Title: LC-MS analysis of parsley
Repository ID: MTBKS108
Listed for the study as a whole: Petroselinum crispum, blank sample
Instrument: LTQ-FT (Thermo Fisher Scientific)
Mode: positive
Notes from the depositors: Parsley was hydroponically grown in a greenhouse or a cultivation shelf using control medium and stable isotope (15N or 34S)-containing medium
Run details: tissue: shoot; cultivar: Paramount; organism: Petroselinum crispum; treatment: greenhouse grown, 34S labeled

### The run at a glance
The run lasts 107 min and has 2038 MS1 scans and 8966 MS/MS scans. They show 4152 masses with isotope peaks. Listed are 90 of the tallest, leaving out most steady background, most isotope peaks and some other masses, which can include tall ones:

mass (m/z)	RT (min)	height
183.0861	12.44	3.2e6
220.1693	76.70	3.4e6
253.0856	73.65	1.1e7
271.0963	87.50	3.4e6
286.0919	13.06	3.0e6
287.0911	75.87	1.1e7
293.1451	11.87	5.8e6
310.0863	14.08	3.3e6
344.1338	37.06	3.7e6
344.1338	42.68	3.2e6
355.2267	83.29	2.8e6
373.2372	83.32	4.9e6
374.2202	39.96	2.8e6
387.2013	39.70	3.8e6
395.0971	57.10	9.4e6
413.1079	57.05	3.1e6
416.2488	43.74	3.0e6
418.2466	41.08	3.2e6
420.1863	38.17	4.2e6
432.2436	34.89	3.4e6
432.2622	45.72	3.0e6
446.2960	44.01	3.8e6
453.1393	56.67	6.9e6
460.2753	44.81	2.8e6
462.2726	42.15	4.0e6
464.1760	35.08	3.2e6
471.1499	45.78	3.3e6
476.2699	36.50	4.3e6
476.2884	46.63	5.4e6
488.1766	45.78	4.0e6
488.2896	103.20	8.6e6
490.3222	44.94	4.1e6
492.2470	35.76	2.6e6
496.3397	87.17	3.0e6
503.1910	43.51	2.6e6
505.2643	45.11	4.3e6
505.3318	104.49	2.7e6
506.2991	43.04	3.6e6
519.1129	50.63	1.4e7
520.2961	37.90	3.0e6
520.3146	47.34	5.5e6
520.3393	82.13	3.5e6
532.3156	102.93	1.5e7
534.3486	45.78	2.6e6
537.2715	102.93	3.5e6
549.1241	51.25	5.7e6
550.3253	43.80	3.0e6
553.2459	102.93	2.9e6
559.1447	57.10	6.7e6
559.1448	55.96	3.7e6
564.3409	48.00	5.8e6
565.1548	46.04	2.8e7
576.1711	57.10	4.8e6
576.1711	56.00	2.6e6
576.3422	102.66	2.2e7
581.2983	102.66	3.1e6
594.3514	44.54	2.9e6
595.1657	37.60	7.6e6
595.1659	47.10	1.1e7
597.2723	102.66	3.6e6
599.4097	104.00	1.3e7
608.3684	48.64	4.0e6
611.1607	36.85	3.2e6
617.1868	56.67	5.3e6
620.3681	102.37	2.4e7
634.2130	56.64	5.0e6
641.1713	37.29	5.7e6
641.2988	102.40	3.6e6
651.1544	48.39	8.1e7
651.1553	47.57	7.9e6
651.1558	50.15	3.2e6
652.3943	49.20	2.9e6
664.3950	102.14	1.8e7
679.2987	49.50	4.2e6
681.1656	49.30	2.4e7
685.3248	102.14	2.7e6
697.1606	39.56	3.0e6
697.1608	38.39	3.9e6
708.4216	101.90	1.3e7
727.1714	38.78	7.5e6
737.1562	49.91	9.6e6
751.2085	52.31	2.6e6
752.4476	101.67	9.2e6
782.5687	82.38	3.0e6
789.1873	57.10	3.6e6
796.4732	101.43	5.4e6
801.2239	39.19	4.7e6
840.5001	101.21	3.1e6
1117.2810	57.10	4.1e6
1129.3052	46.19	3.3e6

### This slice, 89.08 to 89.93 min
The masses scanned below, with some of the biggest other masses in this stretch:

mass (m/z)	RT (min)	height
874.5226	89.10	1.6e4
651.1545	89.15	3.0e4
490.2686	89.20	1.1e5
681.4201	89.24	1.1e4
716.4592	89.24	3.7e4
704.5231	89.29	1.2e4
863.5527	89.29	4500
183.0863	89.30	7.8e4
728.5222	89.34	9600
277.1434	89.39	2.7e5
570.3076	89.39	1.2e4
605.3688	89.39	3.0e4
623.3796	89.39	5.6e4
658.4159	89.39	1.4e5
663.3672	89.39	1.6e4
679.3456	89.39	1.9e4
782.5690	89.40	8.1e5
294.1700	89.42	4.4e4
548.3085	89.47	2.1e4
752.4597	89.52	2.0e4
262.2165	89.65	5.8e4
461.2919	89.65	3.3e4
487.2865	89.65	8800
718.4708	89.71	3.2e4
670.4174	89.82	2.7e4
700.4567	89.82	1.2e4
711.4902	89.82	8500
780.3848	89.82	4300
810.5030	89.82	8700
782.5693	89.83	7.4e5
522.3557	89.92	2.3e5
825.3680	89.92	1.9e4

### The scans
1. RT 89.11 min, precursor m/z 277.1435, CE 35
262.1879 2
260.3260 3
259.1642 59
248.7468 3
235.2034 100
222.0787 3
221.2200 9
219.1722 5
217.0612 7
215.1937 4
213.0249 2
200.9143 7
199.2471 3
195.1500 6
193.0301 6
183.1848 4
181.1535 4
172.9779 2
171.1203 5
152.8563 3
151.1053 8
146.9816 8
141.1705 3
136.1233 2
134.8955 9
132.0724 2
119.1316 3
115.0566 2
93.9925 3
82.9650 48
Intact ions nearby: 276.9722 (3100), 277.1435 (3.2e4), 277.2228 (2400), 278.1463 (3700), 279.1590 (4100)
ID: Tentative composition C16H21O4+. Another ion of the same compound would help confirm this. Much of the strong signal is not assigned to this ion.

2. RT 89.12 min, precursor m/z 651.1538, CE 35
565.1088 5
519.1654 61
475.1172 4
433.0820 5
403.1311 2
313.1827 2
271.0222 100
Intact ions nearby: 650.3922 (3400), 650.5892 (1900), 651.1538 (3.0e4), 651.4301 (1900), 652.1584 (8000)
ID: Ranked ion formulas (unconfirmed): C23H32N4O16P+ 0.17.

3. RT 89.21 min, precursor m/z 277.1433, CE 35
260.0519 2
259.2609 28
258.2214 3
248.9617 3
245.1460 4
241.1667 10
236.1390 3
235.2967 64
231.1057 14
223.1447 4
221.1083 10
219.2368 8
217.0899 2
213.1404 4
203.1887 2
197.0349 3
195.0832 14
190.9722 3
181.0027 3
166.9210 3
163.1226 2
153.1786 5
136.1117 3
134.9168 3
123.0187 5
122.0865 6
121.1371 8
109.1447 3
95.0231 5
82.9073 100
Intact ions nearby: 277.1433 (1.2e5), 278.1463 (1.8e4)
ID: Tentative composition C16H21O4+. Another ion of the same compound would help confirm this. Much of the strong signal is not assigned to this ion.

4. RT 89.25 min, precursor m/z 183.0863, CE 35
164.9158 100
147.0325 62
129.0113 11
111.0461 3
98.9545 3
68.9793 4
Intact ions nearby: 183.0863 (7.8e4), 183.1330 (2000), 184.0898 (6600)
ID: Tentative composition C6H15O6+. Much of the strong signal is not assigned to this ion.

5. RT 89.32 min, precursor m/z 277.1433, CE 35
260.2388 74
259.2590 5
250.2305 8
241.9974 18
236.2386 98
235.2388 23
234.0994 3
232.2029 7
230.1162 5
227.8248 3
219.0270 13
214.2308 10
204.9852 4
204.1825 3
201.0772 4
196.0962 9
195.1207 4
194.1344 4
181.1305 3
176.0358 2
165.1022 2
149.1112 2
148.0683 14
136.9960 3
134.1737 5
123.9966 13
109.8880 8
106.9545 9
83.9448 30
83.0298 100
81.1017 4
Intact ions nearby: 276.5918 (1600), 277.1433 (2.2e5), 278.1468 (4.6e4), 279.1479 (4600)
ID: Tentative composition C16H21O4+. Another ion of the same compound would help confirm this. Much of the strong signal is not assigned to this ion.

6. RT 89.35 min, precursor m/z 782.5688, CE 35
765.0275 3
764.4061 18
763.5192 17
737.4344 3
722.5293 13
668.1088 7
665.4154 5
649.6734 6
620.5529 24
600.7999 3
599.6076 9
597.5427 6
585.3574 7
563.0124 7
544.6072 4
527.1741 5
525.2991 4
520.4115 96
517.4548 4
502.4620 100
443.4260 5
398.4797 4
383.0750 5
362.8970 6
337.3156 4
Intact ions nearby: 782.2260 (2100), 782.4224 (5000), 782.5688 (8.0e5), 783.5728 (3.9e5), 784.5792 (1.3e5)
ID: Probably PC 36:4, C44H80NO8P, as [M+H]+.
Peak formulas, by exact mass:
- 443.4260 C31H55O+
- 502.4620 C33H60NO2+
- 520.4115 C28H59NO5P+
- 585.3574 C31H54O8P+
- 597.5427 C37H73O5+

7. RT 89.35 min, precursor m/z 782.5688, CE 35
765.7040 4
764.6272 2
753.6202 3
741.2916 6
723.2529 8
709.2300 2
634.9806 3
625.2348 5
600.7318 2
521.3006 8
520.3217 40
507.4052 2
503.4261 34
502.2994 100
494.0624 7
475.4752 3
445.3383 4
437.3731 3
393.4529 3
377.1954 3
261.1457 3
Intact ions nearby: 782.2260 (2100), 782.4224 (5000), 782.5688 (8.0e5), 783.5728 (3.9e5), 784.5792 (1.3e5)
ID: Tentative composition C44H81NO8P+. Much of the strong signal is not assigned to this ion.

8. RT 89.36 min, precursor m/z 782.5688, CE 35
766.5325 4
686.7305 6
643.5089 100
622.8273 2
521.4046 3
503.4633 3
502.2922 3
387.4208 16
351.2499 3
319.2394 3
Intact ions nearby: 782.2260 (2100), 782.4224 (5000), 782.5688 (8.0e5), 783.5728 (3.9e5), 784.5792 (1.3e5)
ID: Probably PC 36:4, C44H80NO8P, as [M+H]+.

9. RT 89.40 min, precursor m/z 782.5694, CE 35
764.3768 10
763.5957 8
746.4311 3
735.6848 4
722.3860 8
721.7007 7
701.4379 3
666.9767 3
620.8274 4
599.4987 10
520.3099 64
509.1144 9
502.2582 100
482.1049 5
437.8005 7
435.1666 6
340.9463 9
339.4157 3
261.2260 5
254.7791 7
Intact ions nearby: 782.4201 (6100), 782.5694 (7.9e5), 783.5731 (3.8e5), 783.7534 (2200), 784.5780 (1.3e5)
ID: A weak lead: PC 36:4, C44H80NO8P, [M+H]+. This scan alone may not settle the call.
Peak formulas, by exact mass:
- 502.2582 C24H41NO8P+

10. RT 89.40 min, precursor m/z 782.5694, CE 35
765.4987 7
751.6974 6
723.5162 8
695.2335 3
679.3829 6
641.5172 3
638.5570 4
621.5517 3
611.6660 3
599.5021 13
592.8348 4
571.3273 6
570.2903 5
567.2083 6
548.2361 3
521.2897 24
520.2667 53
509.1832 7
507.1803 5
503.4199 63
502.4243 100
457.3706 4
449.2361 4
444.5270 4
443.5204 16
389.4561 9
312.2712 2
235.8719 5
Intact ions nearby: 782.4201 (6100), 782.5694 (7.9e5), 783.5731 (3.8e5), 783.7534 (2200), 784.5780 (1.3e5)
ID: Tentative composition C44H81NO8P+.

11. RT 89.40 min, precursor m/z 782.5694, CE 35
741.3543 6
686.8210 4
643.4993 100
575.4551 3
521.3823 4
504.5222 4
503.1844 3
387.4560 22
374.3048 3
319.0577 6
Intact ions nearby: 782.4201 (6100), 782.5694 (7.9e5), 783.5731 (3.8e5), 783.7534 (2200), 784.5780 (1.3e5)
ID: Tentative composition C44H81NO8P+.

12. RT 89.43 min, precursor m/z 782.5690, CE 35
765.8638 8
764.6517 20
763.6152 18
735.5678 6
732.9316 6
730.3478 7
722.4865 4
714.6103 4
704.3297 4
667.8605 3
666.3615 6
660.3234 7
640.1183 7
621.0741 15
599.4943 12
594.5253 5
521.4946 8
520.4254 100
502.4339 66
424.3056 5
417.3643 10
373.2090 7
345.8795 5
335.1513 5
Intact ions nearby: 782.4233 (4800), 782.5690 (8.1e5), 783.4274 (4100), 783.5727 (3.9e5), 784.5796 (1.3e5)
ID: Tentative composition C44H81NO8P+. This scan alone may not settle the call.

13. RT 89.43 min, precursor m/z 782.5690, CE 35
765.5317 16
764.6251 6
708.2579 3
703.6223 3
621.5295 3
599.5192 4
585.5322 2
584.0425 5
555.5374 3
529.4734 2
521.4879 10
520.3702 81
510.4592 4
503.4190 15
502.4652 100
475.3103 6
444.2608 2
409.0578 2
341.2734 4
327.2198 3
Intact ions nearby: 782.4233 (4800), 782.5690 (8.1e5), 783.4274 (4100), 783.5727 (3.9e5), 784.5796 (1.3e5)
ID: Tentative composition C44H81NO8P+.

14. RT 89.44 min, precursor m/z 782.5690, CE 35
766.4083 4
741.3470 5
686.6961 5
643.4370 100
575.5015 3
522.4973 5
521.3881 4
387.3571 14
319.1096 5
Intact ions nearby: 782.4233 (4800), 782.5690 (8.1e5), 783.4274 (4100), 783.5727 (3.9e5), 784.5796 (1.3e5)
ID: Tentative composition C44H81NO8P+.

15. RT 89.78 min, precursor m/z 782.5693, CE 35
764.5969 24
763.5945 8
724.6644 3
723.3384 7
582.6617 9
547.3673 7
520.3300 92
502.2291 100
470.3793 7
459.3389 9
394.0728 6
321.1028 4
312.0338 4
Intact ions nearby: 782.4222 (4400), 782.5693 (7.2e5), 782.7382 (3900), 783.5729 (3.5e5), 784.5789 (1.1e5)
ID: Tentative composition C44H81NO8P+. Much of the strong signal is not assigned to this ion.

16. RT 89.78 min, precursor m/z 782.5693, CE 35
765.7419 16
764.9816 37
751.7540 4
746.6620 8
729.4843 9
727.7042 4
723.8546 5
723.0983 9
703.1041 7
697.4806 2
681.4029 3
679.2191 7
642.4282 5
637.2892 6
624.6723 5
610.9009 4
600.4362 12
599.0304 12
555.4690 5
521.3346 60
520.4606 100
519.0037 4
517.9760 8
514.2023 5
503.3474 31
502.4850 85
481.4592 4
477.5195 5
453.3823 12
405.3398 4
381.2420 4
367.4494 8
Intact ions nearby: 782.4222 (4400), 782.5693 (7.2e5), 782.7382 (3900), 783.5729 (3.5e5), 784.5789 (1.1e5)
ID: A weak lead: PC 36:4, C44H80NO8P, [M+H]+.
Peak formulas, by exact mass:
- 381.2420 C25H33O3+
- 502.4850 C30H64NO4+
- 503.3474 C27H52O6P+
- 600.4362 C33H63NO6P+

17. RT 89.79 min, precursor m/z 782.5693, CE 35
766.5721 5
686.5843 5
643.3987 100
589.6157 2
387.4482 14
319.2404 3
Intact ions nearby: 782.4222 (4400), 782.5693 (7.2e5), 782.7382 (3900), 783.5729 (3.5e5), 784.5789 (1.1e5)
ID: Tentative composition C44H81NO8P+. Much of the strong signal is not assigned to this ion.

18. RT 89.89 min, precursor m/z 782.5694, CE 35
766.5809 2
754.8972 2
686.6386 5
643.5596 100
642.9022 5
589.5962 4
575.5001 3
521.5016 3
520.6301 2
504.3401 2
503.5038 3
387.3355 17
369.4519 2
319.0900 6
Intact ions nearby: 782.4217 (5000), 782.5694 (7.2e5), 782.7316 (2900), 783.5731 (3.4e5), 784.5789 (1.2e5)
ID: Tentative composition C44H81NO8P+.

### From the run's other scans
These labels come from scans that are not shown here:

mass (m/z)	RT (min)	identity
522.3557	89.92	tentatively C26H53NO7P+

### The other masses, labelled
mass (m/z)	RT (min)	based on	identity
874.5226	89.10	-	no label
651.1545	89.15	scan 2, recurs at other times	no label (perhaps background, or a peak's tail)
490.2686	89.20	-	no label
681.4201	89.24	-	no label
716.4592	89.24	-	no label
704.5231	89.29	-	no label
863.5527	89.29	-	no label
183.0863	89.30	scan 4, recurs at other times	tentatively C6H15O6+ (the spectrum may be mixed) (perhaps background, or a peak's tail)
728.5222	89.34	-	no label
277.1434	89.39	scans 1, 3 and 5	tentatively C16H21O4+ (the spectrum may be mixed), which with 294.1700 and 570.3076 fits [M+H]+ of C16H20O4
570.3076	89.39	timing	probably [2M+NH4]+ of the molecule that gives 277.1434 (tentatively C16H20O4)
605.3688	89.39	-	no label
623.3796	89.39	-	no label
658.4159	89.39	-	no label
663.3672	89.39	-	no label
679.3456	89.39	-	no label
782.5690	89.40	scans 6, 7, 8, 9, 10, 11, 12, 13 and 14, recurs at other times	likely PC 36:4, C44H80NO8P [M+H]+ (perhaps background, or a peak's tail)
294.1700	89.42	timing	probably [M+NH4]+ of the molecule that gives 277.1434 (tentatively C16H20O4)
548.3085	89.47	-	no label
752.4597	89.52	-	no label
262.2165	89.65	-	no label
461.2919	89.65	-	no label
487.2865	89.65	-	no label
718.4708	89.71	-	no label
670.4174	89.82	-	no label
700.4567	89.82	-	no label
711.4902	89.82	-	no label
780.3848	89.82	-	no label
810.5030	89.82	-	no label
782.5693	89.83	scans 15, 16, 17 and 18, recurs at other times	tentatively PC 36:4, C44H80NO8P [M+H]+ (perhaps background, or a peak's tail)
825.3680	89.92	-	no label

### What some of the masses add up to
- At 89.39 min, 3 masses probably come from one molecule, C16H20O4: 277.1434 [M+H]+, 294.1700 [M+NH4]+ and 570.3076 [2M+NH4]+.